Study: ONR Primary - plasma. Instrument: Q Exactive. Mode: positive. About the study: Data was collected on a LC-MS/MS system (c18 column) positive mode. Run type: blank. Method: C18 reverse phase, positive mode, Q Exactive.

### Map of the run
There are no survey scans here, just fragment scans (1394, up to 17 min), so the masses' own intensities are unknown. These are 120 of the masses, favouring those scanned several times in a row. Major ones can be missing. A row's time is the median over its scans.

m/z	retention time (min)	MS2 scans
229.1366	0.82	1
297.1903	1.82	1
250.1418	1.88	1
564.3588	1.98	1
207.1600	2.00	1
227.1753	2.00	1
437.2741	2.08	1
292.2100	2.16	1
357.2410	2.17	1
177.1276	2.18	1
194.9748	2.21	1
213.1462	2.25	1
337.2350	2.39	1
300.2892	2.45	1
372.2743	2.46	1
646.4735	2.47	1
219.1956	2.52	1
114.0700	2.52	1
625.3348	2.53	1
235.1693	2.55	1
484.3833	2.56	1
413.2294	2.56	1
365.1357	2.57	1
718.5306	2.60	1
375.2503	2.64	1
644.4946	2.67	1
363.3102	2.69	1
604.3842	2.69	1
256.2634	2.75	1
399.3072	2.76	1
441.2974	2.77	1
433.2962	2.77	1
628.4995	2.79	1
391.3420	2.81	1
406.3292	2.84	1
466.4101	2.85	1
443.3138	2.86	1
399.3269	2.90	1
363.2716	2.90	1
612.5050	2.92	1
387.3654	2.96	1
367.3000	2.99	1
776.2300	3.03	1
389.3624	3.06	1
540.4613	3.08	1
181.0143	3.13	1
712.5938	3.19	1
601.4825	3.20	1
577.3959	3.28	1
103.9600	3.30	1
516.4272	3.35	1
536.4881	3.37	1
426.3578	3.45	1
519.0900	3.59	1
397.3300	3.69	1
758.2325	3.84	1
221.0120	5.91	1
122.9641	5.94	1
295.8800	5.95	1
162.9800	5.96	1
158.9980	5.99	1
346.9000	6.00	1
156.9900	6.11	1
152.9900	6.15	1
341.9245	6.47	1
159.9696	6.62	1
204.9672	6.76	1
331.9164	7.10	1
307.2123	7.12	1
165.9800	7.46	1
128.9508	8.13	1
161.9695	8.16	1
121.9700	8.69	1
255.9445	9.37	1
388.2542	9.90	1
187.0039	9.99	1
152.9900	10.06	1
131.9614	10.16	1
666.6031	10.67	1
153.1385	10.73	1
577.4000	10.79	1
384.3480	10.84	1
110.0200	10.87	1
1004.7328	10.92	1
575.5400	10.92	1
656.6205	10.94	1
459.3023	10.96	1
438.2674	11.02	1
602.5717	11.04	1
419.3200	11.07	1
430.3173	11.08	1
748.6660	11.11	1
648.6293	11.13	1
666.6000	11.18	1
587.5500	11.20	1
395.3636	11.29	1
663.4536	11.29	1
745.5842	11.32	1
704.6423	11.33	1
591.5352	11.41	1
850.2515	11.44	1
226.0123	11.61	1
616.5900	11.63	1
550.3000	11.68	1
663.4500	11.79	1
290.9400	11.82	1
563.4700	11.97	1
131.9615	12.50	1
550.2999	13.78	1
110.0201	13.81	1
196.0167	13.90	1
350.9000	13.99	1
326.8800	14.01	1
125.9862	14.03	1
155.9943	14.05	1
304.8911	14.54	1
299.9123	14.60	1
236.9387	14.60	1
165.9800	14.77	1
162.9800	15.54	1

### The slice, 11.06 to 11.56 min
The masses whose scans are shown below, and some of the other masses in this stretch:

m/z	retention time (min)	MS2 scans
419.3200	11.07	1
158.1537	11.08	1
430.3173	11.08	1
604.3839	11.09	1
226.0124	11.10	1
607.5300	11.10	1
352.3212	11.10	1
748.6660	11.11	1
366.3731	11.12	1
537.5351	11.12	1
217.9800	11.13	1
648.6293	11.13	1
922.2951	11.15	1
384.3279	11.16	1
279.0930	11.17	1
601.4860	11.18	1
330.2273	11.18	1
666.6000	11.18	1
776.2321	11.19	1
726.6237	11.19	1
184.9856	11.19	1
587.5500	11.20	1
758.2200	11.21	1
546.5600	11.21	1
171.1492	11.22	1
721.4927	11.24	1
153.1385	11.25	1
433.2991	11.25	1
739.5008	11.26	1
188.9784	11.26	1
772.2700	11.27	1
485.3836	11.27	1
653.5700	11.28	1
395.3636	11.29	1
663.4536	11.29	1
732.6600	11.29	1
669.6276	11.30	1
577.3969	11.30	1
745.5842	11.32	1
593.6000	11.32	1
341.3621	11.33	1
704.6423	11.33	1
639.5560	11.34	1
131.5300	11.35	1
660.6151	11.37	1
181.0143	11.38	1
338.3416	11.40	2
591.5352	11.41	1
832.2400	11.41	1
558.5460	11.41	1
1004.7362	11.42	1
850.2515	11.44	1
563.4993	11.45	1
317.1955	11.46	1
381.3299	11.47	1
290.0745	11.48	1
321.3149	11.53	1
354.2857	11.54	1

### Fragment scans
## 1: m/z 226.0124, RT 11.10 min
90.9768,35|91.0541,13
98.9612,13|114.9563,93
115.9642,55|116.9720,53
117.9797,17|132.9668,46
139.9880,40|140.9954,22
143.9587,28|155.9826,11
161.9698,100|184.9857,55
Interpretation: Likely inorganic or metal-containing ion. Confidence 0.80.

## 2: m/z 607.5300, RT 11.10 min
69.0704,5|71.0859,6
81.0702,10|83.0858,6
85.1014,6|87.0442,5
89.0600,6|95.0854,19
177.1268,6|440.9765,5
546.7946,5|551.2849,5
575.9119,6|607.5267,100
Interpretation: Ion formula probably C38H71O5+. Confidence 0.77. Likely class: Glycerolipids.
Assigned peaks: m/z 607.5267 precursor | m/z 177.1268 C12H17O+ | m/z 95.0854 C7H11+ | m/z 87.0442 C4H7O2+ | m/z 85.1014 C6H13+ | m/z 83.0858 C6H11+ | m/z 81.0702 C6H9+ | m/z 71.0859 C5H11+ | m/z 69.0704 C5H9+

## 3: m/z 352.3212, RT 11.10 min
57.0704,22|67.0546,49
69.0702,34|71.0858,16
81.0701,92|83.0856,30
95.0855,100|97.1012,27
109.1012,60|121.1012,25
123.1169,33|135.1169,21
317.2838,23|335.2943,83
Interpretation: The ion is C22H42NO2+. Confidence 1.00.
Assigned peaks: m/z 335.2943 C22H39O2+ loss of NH3 | m/z 317.2838 C22H37O+ loss of H2O + NH3 | m/z 135.1169 C10H15+ | m/z 123.1169 C9H15+ | m/z 121.1012 C9H13+ | m/z 109.1012 C8H13+ | m/z 97.1012 C7H13+ | m/z 95.0855 C7H11+ | m/z 83.0856 C6H11+ | m/z 81.0701 C6H9+ | m/z 71.0858 C5H11+ | m/z 69.0702 C5H9+ | m/z 67.0546 C5H7+ | m/z 57.0704 C4H9+

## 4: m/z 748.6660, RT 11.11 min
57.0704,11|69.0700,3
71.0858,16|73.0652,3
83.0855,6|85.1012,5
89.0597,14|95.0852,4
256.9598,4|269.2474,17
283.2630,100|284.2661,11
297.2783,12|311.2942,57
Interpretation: Candidate ion formulas, none certain: C43H90NO8+ 0.88. Assuming C43H90NO8+: assigned ions: 311.2942 C20H39O2+, 297.2783 C19H37O2+, 283.2630 C18H35O2+, 269.2474 C17H33O2+, 85.1012 C6H13+, 83.0855 C6H11+, 71.0858 C5H11+, 57.0704 C4H9+.

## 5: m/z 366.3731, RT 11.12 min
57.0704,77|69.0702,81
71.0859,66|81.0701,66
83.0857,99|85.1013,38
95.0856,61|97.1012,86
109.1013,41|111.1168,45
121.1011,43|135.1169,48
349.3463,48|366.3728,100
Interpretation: C24H48NO+; most likely C24H47NO as [M+H]+. No structure assigned. Confidence 0.95. Likely class: Fatty Acyls.
Assigned peaks: m/z 366.3728 precursor | m/z 349.3463 C24H45O+ loss of NH3 | m/z 135.1169 C10H15+ | m/z 121.1011 C9H13+ | m/z 111.1168 C8H15+ | m/z 109.1013 C8H13+ | m/z 97.1012 C7H13+ | m/z 95.0856 C7H11+ | m/z 85.1013 C6H13+ | m/z 83.0857 C6H11+ | m/z 81.0701 C6H9+ | m/z 71.0859 C5H11+ | m/z 69.0702 C5H9+ | m/z 57.0704 C4H9+

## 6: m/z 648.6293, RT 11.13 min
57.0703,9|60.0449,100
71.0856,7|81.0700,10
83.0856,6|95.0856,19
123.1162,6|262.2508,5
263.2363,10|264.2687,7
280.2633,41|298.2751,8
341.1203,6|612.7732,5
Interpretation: The ion is C42H82NO3+. Confidence 0.99.
Assigned peaks: m/z 298.2751 C18H36NO2+ | m/z 280.2633 C18H34NO+ | m/z 264.2687 C18H34N+ | m/z 263.2363 C18H31O+ | m/z 123.1162 C9H15+ | m/z 95.0856 C7H11+ | m/z 83.0856 C6H11+ | m/z 81.0700 C6H9+ | m/z 71.0856 C5H11+ | m/z 60.0449 C2H6NO+ | m/z 57.0703 C4H9+

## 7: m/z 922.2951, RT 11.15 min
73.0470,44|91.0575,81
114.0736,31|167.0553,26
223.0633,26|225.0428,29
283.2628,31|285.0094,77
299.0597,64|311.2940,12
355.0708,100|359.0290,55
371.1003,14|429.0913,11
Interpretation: Likely siloxane background ion. Confidence 0.95.

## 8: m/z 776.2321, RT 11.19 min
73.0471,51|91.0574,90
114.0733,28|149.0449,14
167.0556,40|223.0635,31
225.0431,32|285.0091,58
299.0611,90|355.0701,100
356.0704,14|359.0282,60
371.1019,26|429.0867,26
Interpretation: Likely siloxane background ion. Confidence 0.95.

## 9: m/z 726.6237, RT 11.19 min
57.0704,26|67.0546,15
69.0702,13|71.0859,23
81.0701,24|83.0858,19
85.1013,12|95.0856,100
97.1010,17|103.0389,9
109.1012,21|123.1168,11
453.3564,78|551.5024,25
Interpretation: Ion formula probably C43H84NO7+.
Assigned peaks: m/z 551.5024 C35H67O4+ loss of C8H17NO3 | m/z 453.3564 C27H49O5+ | m/z 123.1168 C9H15+ | m/z 109.1012 C8H13+ | m/z 103.0389 C4H7O3+ | m/z 97.1010 C7H13+ | m/z 95.0856 C7H11+ | m/z 85.1013 C6H13+ | m/z 83.0858 C6H11+ | m/z 81.0701 C6H9+ | m/z 71.0859 C5H11+ | m/z 69.0702 C5H9+ | m/z 67.0546 C5H7+ | m/z 57.0704 C4H9+

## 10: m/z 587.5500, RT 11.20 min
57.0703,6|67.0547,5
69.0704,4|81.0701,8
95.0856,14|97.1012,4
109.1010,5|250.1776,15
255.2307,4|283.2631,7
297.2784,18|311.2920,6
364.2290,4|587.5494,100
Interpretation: Fragments with one fitting formula: 109.1010 C8H13+, 97.1012 C7H13+, 95.0856 C7H11+, 81.0701 C6H9+, 69.0704 C5H9+, 67.0547 C5H7+, 57.0703 C4H9+.

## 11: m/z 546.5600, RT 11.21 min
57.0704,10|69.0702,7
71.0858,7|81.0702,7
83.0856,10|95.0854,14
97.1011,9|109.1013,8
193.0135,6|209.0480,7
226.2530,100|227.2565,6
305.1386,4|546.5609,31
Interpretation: Candidate ion formulas, none certain: C37H72NO+ 0.60. Assuming C37H72NO+: fragments: 226.2530 C15H32N+, 109.1013 C8H13+, 97.1011 C7H13+, 95.0854 C7H11+, 83.0856 C6H11+, 81.0702 C6H9+, 71.0858 C5H11+, 69.0702 C5H9+, 57.0704 C4H9+.

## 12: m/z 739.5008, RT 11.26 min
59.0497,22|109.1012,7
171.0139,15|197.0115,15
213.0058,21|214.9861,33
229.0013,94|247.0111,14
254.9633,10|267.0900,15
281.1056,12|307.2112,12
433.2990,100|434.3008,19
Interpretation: Fragments with one fitting formula: 109.1012 C8H13+, 59.0497 C3H7O+.

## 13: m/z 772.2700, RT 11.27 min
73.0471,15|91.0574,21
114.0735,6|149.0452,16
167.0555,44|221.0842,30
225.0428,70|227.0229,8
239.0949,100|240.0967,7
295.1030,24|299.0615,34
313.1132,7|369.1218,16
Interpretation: Likely siloxane background ion. Confidence 0.95.

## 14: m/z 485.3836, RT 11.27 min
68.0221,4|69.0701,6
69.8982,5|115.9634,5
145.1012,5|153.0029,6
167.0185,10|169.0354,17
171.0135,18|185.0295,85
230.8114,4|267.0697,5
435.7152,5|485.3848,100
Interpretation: Fragments with one fitting formula: 145.1012 C11H13+, 69.0701 C5H9+.

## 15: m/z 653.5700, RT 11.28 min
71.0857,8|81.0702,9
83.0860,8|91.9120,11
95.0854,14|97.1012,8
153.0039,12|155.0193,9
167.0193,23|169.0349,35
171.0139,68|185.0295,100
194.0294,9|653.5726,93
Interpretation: Fragments with one fitting formula: 97.1012 C7H13+, 95.0854 C7H11+, 83.0860 C6H11+, 81.0702 C6H9+, 71.0857 C5H11+.

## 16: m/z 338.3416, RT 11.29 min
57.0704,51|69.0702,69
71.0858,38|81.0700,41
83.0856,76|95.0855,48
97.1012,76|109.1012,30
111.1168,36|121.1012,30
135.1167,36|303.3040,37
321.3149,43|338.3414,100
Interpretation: FA 22:1 amide, C22H43NO, [M+H]+ (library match). Compound class: fatty acid amide.
Assigned peaks: m/z 338.3414 precursor | m/z 321.3149 C22H41O+ loss of NH3 | m/z 303.3040 C22H39+ loss of H2O + NH3 | m/z 135.1167 C10H15+ | m/z 121.1012 C9H13+ | m/z 111.1168 C8H15+ | m/z 109.1012 C8H13+ | m/z 97.1012 C7H13+ | m/z 95.0855 C7H11+ | m/z 83.0856 C6H11+ | m/z 81.0700 C6H9+ | m/z 71.0858 C5H11+ | m/z 69.0702 C5H9+ | m/z 57.0704 C4H9+

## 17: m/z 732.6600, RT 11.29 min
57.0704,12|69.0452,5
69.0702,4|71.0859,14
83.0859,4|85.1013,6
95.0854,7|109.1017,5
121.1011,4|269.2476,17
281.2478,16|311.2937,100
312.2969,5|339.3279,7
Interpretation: Fragments with one fitting formula: 109.1017 C8H13+, 95.0854 C7H11+, 85.1013 C6H13+, 71.0859 C5H11+, 69.0452 C3H5N2+, 57.0704 C4H9+.

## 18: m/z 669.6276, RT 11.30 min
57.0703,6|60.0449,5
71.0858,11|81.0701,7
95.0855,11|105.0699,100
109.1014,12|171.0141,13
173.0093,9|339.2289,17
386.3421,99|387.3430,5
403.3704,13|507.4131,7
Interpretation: Tentatively CCCCCCCCCCCCCCCCCC(=O)NCc1cccc(CNC(=O)CCCCCCCCCCCCCCCCC)c1 or a related isomer (C44H80N2O2, [M+H]+). Confidence 0.57.
Assigned peaks: m/z 386.3421 C26H44NO+ | m/z 109.1014 C8H13+ | m/z 105.0699 C8H9+ | m/z 95.0855 C7H11+ | m/z 81.0701 C6H9+ | m/z 71.0858 C5H11+ | m/z 60.0449 C2H6NO+ | m/z 57.0703 C4H9+

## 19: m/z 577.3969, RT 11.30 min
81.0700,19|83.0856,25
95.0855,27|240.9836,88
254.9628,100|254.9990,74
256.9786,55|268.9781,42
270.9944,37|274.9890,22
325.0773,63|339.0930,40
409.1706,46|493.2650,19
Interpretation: Fragments with one fitting formula: 95.0855 C7H11+, 83.0856 C6H11+, 81.0700 C6H9+.

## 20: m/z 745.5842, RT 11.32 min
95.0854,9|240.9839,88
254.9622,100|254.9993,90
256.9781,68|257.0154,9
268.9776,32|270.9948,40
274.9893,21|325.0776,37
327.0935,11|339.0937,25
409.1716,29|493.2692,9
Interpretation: Fragments with one fitting formula: 95.0854 C7H11+.

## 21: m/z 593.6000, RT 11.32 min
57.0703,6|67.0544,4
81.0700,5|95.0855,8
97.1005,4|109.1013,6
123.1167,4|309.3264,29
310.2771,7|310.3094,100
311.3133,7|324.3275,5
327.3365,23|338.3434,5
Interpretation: The ion is C38H77N2O2+.

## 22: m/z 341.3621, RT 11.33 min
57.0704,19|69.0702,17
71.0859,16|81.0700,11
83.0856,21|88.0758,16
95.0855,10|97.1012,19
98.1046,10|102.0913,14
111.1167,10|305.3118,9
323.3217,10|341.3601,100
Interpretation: Fragments with one fitting formula: 111.1167 C8H15+, 102.0913 C5H12NO+, 97.1012 C7H13+, 95.0855 C7H11+, 88.0758 C4H10NO+, 83.0856 C6H11+, 81.0700 C6H9+, 71.0859 C5H11+, 69.0702 C5H9+, 57.0704 C4H9+.

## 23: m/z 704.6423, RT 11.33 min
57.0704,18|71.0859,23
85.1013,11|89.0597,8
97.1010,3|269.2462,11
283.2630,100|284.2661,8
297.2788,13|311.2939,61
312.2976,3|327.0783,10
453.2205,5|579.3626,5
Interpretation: Fragments with one fitting formula: 89.0597 C4H9O2+, 85.1013 C6H13+, 71.0859 C5H11+, 57.0704 C4H9+.

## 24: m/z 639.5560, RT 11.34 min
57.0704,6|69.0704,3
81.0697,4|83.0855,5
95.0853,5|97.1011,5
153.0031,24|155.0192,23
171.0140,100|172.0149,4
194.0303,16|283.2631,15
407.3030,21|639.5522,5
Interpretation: Fragments with one fitting formula: 97.1011 C7H13+, 95.0853 C7H11+, 83.0855 C6H11+, 57.0704 C4H9+.

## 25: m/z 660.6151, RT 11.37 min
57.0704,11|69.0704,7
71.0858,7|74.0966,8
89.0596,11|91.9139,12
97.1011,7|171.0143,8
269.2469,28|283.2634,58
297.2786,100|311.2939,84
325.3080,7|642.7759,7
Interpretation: Fragments with one fitting formula: 97.1011 C7H13+, 89.0596 C4H9O2+, 74.0966 C4H12N+, 71.0858 C5H11+, 69.0704 C5H9+, 57.0704 C4H9+. Candidate ion formulas, none certain: C39H82NO6+ 0.23.

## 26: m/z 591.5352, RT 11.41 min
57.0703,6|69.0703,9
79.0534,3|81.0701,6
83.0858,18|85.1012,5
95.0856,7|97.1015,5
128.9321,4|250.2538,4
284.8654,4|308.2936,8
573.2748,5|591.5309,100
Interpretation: Fragments with one fitting formula: 97.1015 C7H13+, 95.0856 C7H11+, 85.1012 C6H13+, 83.0858 C6H11+, 81.0701 C6H9+, 69.0703 C5H9+, 57.0703 C4H9+.

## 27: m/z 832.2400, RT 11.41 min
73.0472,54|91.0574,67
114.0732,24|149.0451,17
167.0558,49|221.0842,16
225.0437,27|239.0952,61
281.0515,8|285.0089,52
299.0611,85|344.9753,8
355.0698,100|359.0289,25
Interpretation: Likely siloxane background ion. Confidence 0.95.

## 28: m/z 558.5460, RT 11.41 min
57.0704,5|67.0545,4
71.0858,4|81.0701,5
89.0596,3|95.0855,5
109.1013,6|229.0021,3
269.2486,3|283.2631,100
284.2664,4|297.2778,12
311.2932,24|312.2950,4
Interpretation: Candidate ion formulas, none certain: C34H72NO4+ 0.63. Assuming C34H72NO4+: assigned ions: 283.2631 C18H35O2+, 109.1013 C8H13+, 95.0855 C7H11+, 81.0701 C6H9+, 57.0704 C4H9+.

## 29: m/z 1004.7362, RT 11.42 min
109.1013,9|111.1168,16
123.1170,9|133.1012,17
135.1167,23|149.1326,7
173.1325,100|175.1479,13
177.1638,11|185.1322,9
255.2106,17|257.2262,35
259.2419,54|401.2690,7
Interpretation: Ion formula probably C65H98NO7+. Confidence 0.54.
Assigned peaks: m/z 401.2690 C25H37O4+ | m/z 259.2419 C19H31+ | m/z 257.2262 C19H29+ | m/z 255.2106 C19H27+ | m/z 185.1322 C14H17+ | m/z 177.1638 C13H21+ | m/z 175.1479 C13H19+ | m/z 173.1325 C13H17+ | m/z 149.1326 C11H17+ | m/z 135.1167 C10H15+ | m/z 133.1012 C10H13+ | m/z 123.1170 C9H15+ | m/z 111.1168 C8H15+ | m/z 109.1013 C8H13+

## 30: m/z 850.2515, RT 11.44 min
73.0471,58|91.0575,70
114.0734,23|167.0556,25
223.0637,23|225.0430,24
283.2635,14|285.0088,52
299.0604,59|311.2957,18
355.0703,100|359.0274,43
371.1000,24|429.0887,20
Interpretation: Likely siloxane background ion. Confidence 0.95.

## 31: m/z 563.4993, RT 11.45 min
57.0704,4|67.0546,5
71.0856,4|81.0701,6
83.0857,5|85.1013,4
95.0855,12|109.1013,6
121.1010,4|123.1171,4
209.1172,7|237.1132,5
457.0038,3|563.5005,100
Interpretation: Fragments with one fitting formula: 123.1171 C9H15+, 121.1010 C9H13+, 109.1013 C8H13+, 95.0855 C7H11+, 85.1013 C6H13+, 83.0857 C6H11+, 81.0701 C6H9+, 71.0856 C5H11+, 67.0546 C5H7+, 57.0704 C4H9+. Candidate ion formulas, none certain: C31H67N2O6+ 0.37.

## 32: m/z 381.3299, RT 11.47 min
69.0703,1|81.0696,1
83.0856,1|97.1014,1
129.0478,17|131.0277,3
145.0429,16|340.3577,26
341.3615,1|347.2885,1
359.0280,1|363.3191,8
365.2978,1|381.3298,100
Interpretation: Mass differences fit H2O to 363.3191. Fragments with one fitting formula: 97.1014 C7H13+, 83.0856 C6H11+, 69.0703 C5H9+.

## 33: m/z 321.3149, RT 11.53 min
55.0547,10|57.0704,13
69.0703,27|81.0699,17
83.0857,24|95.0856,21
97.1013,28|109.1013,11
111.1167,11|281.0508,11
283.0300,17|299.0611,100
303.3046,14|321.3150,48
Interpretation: Mass differences fit H2O to 303.3046. Fragments with one fitting formula: 111.1167 C8H15+, 109.1013 C8H13+, 97.1013 C7H13+, 95.0856 C7H11+, 83.0857 C6H11+, 81.0699 C6H9+, 69.0703 C5H9+, 57.0704 C4H9+, 55.0547 C4H7+.

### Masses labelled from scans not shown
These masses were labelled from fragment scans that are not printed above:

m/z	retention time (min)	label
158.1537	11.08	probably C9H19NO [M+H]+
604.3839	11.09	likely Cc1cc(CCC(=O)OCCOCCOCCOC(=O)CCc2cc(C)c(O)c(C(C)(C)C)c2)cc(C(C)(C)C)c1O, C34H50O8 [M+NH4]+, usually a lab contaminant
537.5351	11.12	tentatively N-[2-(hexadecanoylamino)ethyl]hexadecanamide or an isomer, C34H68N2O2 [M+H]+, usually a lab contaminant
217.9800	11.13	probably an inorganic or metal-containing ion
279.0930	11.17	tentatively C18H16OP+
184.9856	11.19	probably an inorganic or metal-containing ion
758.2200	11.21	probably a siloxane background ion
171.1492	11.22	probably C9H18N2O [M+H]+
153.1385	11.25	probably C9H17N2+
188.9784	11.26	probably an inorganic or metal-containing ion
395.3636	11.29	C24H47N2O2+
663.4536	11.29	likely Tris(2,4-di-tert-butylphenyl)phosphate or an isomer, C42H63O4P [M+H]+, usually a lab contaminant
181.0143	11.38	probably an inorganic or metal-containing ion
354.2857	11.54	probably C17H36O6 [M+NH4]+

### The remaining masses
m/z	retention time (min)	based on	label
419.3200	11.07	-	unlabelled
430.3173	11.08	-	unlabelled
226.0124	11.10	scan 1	probably an inorganic or metal-containing ion
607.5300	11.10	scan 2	tentatively C38H71O5+
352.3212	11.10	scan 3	C22H42NO2+
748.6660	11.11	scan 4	unlabelled
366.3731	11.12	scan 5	probably C24H47NO [M+H]+
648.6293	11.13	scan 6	C42H82NO3+
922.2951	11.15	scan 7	probably a siloxane background ion
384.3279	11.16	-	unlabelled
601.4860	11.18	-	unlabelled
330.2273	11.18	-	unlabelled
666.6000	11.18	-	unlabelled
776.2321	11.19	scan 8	probably a siloxane background ion
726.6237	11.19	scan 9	tentatively C43H84NO7+
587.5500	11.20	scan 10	unlabelled
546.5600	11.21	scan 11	unlabelled
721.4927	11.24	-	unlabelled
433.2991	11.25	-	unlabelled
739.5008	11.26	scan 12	unlabelled
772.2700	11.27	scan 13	probably a siloxane background ion
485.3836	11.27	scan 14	unlabelled
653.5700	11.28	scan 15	unlabelled
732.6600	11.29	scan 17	unlabelled
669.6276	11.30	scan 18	tentatively CCCCCCCCCCCCCCCCCC(=O)NCc1cccc(CNC(=O)CCCCCCCCCCCCCCCCC)c1 or an isomer, C44H80N2O2 [M+H]+, usually a lab contaminant
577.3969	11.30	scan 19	unlabelled
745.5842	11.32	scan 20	unlabelled
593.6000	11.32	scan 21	probably C38H77N2O2+
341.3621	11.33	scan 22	unlabelled
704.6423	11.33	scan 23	unlabelled
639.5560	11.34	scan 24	unlabelled
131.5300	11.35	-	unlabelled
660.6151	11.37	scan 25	unlabelled
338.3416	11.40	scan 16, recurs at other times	putatively FA 22:1 amide, C22H43NO [M+H]+, usually a lab contaminant (perhaps background, or a peak's tail)
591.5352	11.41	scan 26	unlabelled
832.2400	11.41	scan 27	probably a siloxane background ion
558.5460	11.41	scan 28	unlabelled
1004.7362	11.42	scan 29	tentatively C65H98NO7+
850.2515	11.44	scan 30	probably a siloxane background ion
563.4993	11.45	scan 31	unlabelled
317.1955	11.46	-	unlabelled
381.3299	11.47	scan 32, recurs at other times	unlabelled (perhaps background, or a peak's tail)
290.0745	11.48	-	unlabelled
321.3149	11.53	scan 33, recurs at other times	unlabelled (perhaps background, or a peak's tail)